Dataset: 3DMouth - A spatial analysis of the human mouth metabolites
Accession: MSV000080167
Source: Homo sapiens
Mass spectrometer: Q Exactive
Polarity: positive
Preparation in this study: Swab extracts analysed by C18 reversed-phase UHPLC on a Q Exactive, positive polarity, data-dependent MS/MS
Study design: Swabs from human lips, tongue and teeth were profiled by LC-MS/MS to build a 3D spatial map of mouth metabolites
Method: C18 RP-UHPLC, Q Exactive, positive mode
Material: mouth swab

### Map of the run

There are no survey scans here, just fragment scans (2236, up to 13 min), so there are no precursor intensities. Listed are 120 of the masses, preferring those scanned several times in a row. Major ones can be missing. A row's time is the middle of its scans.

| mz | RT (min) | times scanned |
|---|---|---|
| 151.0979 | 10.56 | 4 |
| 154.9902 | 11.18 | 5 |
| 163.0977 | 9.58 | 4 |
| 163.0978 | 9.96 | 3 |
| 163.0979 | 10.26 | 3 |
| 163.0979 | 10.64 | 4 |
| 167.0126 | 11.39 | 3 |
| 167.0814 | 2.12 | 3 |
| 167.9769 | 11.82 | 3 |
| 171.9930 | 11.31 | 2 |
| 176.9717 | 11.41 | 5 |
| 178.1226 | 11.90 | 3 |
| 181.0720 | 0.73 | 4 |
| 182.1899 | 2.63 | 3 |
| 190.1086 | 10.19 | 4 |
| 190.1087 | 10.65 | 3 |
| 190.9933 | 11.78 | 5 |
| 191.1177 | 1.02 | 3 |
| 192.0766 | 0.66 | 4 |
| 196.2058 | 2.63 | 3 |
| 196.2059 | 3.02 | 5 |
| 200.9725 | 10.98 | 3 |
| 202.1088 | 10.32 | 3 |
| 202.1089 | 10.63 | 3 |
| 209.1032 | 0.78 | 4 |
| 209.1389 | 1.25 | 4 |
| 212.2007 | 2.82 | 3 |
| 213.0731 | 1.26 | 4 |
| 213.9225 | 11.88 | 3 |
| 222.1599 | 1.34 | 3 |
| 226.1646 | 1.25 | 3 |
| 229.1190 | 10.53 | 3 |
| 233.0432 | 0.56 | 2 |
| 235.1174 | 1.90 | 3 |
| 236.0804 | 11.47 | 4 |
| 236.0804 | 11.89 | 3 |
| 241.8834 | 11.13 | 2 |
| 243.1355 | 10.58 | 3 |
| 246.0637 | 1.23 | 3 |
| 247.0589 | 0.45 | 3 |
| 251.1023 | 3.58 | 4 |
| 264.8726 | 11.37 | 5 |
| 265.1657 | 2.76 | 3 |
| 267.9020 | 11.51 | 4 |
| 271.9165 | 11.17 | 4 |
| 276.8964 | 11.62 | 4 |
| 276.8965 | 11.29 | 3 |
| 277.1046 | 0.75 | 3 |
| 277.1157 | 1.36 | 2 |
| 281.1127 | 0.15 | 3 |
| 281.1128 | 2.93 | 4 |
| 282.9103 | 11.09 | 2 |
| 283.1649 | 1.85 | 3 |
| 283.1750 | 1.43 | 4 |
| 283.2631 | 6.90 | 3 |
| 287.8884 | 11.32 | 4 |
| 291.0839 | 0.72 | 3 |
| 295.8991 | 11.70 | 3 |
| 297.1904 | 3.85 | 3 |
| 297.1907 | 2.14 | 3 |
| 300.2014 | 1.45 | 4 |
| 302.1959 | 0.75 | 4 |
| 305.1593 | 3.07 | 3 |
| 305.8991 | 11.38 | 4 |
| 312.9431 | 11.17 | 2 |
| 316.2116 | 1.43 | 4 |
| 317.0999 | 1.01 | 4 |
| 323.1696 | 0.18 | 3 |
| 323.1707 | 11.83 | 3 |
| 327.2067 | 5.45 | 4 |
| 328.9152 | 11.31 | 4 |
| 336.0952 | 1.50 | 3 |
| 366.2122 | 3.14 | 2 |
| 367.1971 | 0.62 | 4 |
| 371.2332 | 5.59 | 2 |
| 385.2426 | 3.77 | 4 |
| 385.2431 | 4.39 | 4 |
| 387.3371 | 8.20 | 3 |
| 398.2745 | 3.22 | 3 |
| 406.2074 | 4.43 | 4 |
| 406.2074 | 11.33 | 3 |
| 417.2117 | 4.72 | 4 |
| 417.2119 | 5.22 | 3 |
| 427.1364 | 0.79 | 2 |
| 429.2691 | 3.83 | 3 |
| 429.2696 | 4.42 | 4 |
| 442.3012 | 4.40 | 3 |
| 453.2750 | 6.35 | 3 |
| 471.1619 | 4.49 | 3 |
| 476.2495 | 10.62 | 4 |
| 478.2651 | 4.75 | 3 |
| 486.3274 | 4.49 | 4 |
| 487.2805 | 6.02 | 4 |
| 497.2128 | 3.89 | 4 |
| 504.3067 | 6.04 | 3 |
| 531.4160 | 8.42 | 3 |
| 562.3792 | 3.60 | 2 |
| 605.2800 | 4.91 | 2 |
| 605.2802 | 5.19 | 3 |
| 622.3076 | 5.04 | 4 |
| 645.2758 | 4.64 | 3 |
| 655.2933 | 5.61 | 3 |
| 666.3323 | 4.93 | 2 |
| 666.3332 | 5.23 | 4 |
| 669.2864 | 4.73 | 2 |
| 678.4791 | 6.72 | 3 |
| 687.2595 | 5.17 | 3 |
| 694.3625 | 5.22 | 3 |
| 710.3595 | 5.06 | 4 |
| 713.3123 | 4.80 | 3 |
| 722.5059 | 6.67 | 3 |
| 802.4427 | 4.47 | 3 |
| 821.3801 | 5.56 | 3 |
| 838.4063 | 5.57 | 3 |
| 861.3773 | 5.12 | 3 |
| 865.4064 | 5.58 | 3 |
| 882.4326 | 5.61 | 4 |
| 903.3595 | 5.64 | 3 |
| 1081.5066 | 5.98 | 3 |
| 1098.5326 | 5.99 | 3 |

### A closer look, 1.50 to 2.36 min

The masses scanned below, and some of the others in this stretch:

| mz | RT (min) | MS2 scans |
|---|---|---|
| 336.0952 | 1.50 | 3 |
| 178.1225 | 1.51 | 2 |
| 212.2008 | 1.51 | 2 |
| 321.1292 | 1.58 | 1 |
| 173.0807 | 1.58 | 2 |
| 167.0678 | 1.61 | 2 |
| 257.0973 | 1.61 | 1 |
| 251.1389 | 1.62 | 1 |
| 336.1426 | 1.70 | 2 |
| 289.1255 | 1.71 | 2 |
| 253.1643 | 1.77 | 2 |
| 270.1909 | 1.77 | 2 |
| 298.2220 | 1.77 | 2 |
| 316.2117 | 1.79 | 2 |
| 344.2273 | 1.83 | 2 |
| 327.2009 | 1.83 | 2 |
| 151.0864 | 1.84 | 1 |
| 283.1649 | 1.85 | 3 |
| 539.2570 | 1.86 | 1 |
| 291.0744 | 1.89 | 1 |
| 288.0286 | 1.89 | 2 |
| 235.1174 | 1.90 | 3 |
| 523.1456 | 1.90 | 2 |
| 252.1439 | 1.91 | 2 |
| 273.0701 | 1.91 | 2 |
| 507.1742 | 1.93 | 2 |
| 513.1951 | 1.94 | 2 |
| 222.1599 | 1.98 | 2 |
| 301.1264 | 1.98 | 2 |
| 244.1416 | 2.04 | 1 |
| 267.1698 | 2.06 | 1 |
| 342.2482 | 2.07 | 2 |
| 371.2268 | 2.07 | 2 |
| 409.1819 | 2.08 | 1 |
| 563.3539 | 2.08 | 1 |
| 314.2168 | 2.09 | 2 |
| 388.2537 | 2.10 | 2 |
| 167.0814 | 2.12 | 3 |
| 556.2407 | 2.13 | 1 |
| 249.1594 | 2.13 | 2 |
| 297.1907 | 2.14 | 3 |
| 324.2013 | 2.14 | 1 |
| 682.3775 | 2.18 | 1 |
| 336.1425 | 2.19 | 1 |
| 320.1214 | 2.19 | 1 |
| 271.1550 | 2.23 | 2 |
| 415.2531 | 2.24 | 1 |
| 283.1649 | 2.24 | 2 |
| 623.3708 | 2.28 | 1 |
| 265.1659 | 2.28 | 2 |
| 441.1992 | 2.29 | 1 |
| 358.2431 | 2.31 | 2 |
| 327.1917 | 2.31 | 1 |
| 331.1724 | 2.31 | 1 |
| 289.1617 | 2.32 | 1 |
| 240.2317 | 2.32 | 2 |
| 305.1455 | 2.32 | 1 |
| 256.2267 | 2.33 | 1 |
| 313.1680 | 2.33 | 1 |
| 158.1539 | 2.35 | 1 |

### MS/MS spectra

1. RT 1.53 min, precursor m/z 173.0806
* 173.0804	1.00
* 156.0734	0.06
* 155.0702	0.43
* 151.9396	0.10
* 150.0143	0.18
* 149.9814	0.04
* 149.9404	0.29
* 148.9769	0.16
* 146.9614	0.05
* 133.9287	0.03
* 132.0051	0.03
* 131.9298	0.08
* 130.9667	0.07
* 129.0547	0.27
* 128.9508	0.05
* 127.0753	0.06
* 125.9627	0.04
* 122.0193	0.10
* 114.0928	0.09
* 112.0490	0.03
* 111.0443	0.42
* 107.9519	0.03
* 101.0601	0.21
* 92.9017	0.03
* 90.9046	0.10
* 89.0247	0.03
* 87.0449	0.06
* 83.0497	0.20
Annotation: Composition C8H13O4+; not identified further.
Ranked candidates:
1,4-dioxecane-5,10-dione, O=C1CCCCC(=O)OCCO1 as [M+H]+: 42%
6-(2-hydroxyethoxy)-6-oxohexanoic acid, O=C(O)CCCCC(=O)OCCO as [M+H-H2O]+: 6%
none of these: 52%

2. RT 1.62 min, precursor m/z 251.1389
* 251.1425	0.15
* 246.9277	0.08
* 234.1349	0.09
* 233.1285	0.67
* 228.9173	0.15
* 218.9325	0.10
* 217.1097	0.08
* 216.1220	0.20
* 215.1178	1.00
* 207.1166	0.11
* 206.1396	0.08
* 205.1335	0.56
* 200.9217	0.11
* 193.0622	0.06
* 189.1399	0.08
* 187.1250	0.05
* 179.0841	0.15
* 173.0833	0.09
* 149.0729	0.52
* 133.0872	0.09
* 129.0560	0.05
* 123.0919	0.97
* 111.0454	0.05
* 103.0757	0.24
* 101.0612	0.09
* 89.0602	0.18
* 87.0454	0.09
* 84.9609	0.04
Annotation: C13H19N2O3+; most likely C13H18N2O3 as [M+H]+. No structure assigned.

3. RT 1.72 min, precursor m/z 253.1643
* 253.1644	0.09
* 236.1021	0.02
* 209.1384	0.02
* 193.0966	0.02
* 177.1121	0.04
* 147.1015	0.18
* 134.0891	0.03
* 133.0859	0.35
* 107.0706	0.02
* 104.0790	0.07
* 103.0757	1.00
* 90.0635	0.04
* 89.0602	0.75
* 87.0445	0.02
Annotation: Composition C11H25O6+; not identified further. Likely class: Organooxygen compounds.

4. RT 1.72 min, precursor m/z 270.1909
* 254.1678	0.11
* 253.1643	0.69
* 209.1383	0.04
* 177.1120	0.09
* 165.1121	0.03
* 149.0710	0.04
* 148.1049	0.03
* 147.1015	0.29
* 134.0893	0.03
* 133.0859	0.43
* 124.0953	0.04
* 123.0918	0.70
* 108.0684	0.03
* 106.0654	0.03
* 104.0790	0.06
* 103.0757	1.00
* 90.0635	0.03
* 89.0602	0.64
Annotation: Peaks explained: 253.1643 C11H25O6+, 103.0757 C5H11O2+, 89.0602 C4H9O2+. C11H24O6, seen as [M+NH4]+; assigned to 2,5,8,11,14-Pentaoxahexadecan-16-ol, COCCOCCOCCOCCOCCO. Likely class: Organooxygen compounds.
Ranked candidates for C11H24O6 [M+NH4]+:
2,5,8,11,14-Pentaoxahexadecan-16-ol, COCCOCCOCCOCCOCCO: 91%
none of these: 9%

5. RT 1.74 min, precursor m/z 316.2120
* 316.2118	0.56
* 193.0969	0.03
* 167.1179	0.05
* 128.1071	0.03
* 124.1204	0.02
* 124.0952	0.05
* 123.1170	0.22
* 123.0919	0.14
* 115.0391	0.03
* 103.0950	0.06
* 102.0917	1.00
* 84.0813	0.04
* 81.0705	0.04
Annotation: C16H30NO5+; most likely C16H29NO5 as [M+H]+. No structure assigned. Likely class: Fatty Acyls.
Ranked candidates for C16H29NO5 [M+H]+:
COC(=O)CCC(=O)OCCN1C(C)(C)CC(O)CC1(C)C: 11%
CC1(C)CC(OC(=O)CCCC(=O)O)CC(C)(C)N1CCO (in silico): 3%
COC(=O)CCC(=O)OC1CC(C)(C)N(CCO)C(C)(C)C1 (in silico): 3%
none of these: 83%

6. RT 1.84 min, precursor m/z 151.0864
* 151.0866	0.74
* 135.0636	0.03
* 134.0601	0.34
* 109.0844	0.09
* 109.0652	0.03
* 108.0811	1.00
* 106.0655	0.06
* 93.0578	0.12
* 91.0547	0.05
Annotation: C8H11N2O+; most likely C8H10N2O as [M+H]+. No structure assigned.
Ranked candidates for C8H10N2O [M+H]+:
(4-methylphenyl)urea, Cc1ccc(NC(N)=O)cc1: 16%
(3-methylphenyl)urea, Cc1cccc(NC(N)=O)c1: 5%
(2-methylphenyl)urea, Cc1ccccc1NC(N)=O: 5%
none of these: 74%

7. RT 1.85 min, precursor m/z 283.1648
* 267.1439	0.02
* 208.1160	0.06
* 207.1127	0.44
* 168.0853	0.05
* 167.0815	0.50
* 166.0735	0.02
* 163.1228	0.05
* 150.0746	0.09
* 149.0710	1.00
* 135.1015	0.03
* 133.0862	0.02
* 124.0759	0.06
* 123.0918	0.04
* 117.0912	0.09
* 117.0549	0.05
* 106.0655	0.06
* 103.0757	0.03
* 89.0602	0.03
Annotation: C14H23N2O4+; most likely C14H22N2O4 as [M+H]+. No structure assigned. Likely class: Benzene and substituted derivatives.

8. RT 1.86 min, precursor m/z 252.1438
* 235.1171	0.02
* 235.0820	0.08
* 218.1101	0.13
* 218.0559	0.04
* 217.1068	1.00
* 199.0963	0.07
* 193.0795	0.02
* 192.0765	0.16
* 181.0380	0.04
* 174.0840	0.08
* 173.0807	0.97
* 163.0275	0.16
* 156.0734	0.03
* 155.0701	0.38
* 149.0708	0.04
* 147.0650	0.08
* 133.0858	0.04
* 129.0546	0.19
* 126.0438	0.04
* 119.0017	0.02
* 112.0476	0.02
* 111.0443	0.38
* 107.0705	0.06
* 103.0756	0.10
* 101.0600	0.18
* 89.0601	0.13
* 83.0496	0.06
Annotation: Losses from the precursor: H2O + NH3 to 217.1068. Assigned ions: 217.1068 C10H17O5+, 173.0807 C8H13O4+, 129.0546 C6H9O3+, 111.0443 C6H7O2+. [M+NH4]+ of C10H18O6; a weak lead is 6-[2-(2-hydroxyethoxy)ethoxy]-6-oxohexanoic acid, O=C(O)CCCCC(=O)OCCOCCO or something close to it.
Ranked candidates for C10H18O6 [M+NH4]+:
6-[2-(2-hydroxyethoxy)ethoxy]-6-oxohexanoic acid, O=C(O)CCCCC(=O)OCCOCCO: 41%
bis(2-hydroxyethyl) hexanedioate, O=C(CCCCC(=O)OCCO)OCCO: 22%
bis(2-hydroxyethyl) 3-methylpentanedioate, CC(CC(=O)OCCO)CC(=O)OCCO: 4%
none of these: 33%

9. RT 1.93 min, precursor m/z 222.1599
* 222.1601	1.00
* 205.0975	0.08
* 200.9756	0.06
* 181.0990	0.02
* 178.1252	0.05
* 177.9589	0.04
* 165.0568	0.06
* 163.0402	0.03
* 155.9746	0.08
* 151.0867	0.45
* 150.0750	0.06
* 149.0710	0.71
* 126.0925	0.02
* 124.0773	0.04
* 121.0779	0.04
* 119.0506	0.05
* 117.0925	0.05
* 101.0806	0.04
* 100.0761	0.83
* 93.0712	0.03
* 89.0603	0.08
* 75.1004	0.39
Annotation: Assigned product ions: 151.0867 C8H11N2O+, 149.0710 C8H9N2O+, 119.0506 C8H7O+, 100.0761 C5H10NO+. C12H20N3O+; most likely C12H19N3O as [M+H]+. No structure assigned.
Ranked candidates for C12H19N3O [M+H]+:
3-(3-amino-4-methylphenyl)-1,1-diethylurea, CCN(CC)C(=O)Nc1ccc(C)c(N)c1: 12%
3-(3-amino-2-methylphenyl)-1,1-diethylurea, CCN(CC)C(=O)Nc1cccc(N)c1C: 11%
3-(5-amino-2-methylphenyl)-1,1-diethylurea, CCN(CC)C(=O)Nc1cc(N)ccc1C: 8%
none of these: 69%

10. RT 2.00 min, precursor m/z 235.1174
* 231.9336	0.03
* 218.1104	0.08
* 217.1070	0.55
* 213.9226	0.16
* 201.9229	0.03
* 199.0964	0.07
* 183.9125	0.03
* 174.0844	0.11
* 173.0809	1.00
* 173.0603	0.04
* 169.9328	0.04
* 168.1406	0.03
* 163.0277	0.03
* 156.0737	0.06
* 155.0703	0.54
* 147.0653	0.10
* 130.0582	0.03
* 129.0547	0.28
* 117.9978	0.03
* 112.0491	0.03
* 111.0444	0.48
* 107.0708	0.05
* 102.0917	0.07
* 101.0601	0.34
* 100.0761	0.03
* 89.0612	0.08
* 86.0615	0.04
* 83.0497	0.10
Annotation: Appears at about the same time as scan 8, and the two masses fit one molecule, C10H18O6, as [M+NH4]+ there and [M+H]+ here. So this ion is probably C10H19O6+.

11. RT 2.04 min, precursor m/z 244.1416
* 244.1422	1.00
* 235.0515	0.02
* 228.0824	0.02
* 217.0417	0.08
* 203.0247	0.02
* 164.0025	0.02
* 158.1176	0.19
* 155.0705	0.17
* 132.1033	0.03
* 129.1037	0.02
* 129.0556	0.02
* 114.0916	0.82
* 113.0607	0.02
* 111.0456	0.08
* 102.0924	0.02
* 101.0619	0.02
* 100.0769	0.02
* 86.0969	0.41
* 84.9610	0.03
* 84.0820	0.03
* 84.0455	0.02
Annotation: Appears at about the same time as scan 9, and together they fit one molecule, C12H19N3O, as [M+H]+ there and [M+Na]+ here. That would make the ion C12H19N3NaO+.

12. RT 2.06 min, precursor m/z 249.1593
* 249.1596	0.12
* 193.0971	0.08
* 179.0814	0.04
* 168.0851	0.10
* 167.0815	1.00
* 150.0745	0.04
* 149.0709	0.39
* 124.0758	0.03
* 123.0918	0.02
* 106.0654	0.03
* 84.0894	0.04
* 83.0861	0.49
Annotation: C14H21N2O2+; most likely C14H20N2O2 as [M+H]+. No structure assigned.

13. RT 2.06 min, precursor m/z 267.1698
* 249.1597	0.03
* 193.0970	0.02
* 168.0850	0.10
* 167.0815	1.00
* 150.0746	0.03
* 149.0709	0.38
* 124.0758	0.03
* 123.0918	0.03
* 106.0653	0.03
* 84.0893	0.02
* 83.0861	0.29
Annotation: Best ion formula, uncertain: C14H23N2O3+.

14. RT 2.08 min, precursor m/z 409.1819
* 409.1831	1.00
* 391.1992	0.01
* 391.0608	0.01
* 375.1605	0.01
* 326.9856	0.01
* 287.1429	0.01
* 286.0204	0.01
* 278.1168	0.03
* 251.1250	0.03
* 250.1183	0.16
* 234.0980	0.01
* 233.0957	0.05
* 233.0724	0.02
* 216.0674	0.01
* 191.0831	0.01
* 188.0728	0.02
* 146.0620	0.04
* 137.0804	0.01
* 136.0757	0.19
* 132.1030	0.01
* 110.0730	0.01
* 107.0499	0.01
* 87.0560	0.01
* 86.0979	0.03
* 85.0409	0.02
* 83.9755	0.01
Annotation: Small ions: 86.0979 C5H12N+, 85.0409 C3H5N2O+. No formula scored well. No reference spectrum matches.

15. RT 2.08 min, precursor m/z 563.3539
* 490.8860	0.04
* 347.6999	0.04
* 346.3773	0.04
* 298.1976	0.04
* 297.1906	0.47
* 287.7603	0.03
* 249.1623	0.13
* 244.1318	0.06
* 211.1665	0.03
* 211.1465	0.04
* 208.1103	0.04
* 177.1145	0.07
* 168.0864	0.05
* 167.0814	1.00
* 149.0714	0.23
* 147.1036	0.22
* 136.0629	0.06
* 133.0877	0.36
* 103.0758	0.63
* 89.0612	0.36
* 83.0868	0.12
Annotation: Small ions: 89.0612 C4H9O2+, 83.0868 C6H11+. No formula scored well. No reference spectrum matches.

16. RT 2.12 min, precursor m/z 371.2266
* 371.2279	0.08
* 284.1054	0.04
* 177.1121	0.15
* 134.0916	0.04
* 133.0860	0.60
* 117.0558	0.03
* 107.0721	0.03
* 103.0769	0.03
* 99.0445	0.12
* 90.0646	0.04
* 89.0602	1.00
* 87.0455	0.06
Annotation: C16H34O9, seen as [M+H]+; assigned to Octaethylene glycol, OCCOCCOCCOCCOCCOCCOCCOCCO. Likely class: Organooxygen compounds.
Ranked candidates for C16H34O9 [M+H]+:
Octaethylene glycol, OCCOCCOCCOCCOCCOCCOCCOCCO: 91%
none of these: 9%

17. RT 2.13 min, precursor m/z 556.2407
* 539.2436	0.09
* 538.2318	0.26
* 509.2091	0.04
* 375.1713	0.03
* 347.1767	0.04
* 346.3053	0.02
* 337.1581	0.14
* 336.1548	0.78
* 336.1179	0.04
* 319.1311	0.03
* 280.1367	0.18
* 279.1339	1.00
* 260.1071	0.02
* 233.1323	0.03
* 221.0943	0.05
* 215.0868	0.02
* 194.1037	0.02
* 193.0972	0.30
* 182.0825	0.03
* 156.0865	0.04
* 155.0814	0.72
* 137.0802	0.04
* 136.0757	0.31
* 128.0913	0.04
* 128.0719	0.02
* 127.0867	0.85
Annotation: Peaks explained: 279.1339 C14H19N2O4+, 193.0972 C10H13N2O2+, 136.0757 C8H10NO+, 127.0867 C6H11N2O+. C27H34N5O8+; most likely C27H33N5O8 as [M+H]+. No structure assigned.
Ranked candidates for C27H33N5O8 [M+H]+:
NCC(=O)NC(Cc1ccc(O)cc1)C(=O)NCC(=O)N1CCCC1C(=O)NC(Cc1ccc(O)cc1)C(=O)O (in silico): 21%
none of these: 79%

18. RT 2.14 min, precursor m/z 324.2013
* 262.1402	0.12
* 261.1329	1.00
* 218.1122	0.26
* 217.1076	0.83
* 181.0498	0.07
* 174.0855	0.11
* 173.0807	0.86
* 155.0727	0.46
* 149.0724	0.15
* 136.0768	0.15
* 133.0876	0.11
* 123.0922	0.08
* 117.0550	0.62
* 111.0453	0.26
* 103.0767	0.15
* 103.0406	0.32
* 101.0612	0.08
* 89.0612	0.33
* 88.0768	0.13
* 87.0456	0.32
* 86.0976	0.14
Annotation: Peaks explained: 261.1329 C12H21O6+, 173.0807 C8H13O4+. Composition C14H30NO7+; not identified further.

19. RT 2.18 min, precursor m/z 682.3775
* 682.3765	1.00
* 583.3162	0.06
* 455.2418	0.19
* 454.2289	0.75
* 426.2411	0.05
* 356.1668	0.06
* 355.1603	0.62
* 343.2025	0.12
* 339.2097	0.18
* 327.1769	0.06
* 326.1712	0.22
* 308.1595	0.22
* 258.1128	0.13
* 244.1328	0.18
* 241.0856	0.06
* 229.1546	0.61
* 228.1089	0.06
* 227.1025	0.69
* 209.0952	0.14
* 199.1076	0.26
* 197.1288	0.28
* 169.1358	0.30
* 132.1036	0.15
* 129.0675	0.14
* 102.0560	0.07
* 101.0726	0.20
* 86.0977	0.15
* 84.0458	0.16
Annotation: Small ions: 102.0560 C4H8NO2+, 86.0977 C5H12N+, 84.0458 C4H6NO+. No formula scored well. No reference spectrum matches.

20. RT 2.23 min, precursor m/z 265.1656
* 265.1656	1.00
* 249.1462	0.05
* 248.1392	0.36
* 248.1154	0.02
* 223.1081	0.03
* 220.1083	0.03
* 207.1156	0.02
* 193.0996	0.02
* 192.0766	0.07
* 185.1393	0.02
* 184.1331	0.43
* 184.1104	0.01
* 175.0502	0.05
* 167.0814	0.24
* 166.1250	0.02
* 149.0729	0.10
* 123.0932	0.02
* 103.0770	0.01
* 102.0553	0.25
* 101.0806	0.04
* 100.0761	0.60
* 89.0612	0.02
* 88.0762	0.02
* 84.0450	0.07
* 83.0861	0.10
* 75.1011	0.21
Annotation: Fragment formulas: 248.1392 C13H18N3O2+, 184.1331 C10H18NO2+, 167.0814 C8H11N2O2+, 102.0553 C4H8NO2+, 100.0761 C5H10NO+, 83.0861 C6H11+. C13H21N4O2+; most likely C13H20N4O2 as [M+H]+. No structure assigned.

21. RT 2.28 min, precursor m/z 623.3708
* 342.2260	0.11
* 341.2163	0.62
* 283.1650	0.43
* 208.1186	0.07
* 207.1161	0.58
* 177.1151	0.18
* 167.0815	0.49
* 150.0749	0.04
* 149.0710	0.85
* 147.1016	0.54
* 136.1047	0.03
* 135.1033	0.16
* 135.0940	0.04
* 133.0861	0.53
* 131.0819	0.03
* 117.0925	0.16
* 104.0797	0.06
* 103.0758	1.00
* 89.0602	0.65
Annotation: Small ions: 117.0925 C6H13O2+, 89.0602 C4H9O2+. No formula scored well. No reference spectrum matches.

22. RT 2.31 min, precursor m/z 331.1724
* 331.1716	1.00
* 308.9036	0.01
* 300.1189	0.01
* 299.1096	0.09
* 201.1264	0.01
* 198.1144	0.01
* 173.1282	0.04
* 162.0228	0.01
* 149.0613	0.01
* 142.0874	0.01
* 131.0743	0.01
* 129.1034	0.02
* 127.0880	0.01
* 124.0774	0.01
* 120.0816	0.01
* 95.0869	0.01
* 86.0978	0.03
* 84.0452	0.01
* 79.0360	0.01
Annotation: Small ions: 129.1034 C6H13N2O+, 127.0880 C6H11N2O+, 120.0816 C8H10N+, 86.0978 C5H12N+, 84.0452 C4H6NO+. No formula scored well. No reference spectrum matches.

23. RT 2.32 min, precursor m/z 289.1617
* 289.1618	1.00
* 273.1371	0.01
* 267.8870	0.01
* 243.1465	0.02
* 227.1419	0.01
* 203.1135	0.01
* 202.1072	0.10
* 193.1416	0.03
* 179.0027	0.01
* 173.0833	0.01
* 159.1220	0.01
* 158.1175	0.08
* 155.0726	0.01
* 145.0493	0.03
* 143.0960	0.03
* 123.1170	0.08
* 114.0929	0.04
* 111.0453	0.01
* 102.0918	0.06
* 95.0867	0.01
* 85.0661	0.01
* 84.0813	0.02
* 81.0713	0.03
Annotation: Small ions: 123.1170 C9H15+, 114.0929 C6H12NO+, 95.0867 C7H11+, 84.0813 C5H10N+, 81.0713 C6H9+. No formula scored well. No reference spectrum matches.

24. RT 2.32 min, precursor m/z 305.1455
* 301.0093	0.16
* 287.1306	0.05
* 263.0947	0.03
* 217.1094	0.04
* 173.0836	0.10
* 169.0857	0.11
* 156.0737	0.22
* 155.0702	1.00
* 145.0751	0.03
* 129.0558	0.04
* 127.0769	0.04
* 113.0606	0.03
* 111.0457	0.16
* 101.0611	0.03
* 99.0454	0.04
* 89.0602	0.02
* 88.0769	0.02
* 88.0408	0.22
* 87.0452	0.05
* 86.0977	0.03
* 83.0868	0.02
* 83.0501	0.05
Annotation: C14H22N2NaO4+; most likely C14H22N2O4 as [M+Na]+. No structure assigned. Likely class: Benzene and substituted derivatives. This ion alone may not settle the call.

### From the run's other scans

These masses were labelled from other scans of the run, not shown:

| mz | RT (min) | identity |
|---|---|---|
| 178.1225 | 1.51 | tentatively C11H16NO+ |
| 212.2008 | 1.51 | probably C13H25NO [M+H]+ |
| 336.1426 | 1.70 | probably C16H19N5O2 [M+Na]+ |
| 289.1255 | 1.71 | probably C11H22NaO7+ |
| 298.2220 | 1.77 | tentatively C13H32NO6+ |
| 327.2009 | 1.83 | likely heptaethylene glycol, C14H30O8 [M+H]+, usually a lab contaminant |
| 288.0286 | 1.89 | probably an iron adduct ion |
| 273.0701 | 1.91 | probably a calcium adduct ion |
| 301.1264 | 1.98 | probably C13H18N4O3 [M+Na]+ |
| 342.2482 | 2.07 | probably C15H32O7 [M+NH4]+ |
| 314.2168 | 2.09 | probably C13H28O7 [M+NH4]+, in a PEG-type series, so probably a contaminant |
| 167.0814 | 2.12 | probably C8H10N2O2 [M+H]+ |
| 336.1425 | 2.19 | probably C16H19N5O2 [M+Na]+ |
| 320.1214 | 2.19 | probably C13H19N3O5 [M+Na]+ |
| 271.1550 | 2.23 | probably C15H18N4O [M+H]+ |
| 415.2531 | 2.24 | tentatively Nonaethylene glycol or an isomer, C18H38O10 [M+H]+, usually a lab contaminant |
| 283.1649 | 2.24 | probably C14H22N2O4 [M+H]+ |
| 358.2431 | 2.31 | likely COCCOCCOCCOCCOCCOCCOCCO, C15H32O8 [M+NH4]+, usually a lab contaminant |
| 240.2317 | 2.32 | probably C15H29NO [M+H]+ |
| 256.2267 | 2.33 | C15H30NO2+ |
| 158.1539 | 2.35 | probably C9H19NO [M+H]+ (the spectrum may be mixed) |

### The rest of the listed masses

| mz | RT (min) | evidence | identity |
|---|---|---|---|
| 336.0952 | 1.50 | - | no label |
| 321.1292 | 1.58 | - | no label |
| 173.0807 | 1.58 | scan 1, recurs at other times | C8H13O4+ (perhaps background, or a peak's tail) |
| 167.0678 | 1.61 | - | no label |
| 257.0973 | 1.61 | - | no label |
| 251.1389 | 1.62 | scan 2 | probably C13H18N2O3 [M+H]+ |
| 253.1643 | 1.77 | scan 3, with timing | probably [M+H]+ of the molecule that gives 270.1909 (2,5,8,11,14-Pentaoxahexadecan-16-ol), usually a lab contaminant |
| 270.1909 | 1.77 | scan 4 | 2,5,8,11,14-Pentaoxahexadecan-16-ol, C11H24O6 [M+NH4]+, usually a lab contaminant |
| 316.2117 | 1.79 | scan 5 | probably C16H29NO5 [M+H]+ |
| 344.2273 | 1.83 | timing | probably [M+NH4]+ of the molecule that gives 327.2009 (likely heptaethylene glycol), usually a lab contaminant |
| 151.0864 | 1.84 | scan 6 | probably C8H10N2O [M+H]+ |
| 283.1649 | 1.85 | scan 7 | probably C14H22N2O4 [M+H]+ |
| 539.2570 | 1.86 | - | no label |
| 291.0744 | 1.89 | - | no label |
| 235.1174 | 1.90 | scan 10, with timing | probably [M+H]+ of the molecule that gives 252.1439 (C10H18O6), usually a lab contaminant |
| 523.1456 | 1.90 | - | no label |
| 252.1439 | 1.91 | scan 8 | tentatively 6-[2-(2-hydroxyethoxy)ethoxy]-6-oxohexanoic acid or an isomer, C10H18O6 [M+NH4]+, usually a lab contaminant |
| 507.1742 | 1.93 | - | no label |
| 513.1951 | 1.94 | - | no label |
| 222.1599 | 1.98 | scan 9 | probably C12H19N3O [M+H]+ |
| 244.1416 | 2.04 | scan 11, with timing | probably [M+Na]+ of the molecule that gives 222.1599 (C12H19N3O) |
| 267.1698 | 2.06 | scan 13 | tentatively C14H23N2O3+ |
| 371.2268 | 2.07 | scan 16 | Octaethylene glycol, C16H34O9 [M+H]+, usually a lab contaminant |
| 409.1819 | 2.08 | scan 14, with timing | probably [M+K]+ of the molecule that gives 371.2268 (Octaethylene glycol), usually a lab contaminant |
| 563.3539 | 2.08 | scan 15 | no label |
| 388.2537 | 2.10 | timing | probably [M+NH4]+ of the molecule that gives 371.2268 (Octaethylene glycol), usually a lab contaminant |
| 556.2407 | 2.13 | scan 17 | probably C27H33N5O8 [M+H]+ |
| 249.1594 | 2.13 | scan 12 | probably C14H20N2O2 [M+H]+ |
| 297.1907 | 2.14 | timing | probably [M+H]+ of the molecule that gives 314.2168 (C13H28O7), in a PEG-type series, so probably a contaminant |
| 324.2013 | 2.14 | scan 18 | C14H30NO7+ |
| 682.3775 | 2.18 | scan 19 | no label |
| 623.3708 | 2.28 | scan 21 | no label |
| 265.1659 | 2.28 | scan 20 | probably C13H20N4O2 [M+H]+ |
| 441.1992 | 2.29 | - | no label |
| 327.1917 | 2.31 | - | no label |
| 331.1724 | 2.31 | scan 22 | no label |
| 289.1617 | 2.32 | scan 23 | no label |
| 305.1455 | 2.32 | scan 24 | probably C14H22N2O4 [M+Na]+ |
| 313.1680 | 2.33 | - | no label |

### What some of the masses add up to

- At 1.77 min, 2 masses probably come from one molecule, 2,5,8,11,14-Pentaoxahexadecan-16-ol (C11H24O6), usually a lab contaminant: 270.1909 [M+NH4]+ and 253.1643 [M+H]+.
- At 1.83 min, 2 masses probably come from one molecule, likely heptaethylene glycol (C14H30O8), usually a lab contaminant: 327.2009 [M+H]+ and 344.2273 [M+NH4]+.
- At 1.91 min, 2 masses probably come from one molecule, tentatively 6-[2-(2-hydroxyethoxy)ethoxy]-6-oxohexanoic acid or an isomer (C10H18O6), usually a lab contaminant: 252.1439 [M+NH4]+ and 235.1174 [M+H]+.
- At 1.98 min, 2 masses probably come from one molecule, C12H19N3O: 222.1599 [M+H]+ and 244.1416 [M+Na]+.
- At 2.07 min, 3 masses probably come from one molecule, Octaethylene glycol (C16H34O9), usually a lab contaminant: 371.2268 [M+H]+, 388.2537 [M+NH4]+ and 409.1819 [M+K]+.
- At 2.09 min, 2 masses probably come from one molecule, C13H28O7, in a PEG-type series, so probably a contaminant: 314.2168 [M+NH4]+ and 297.1907 [M+H]+.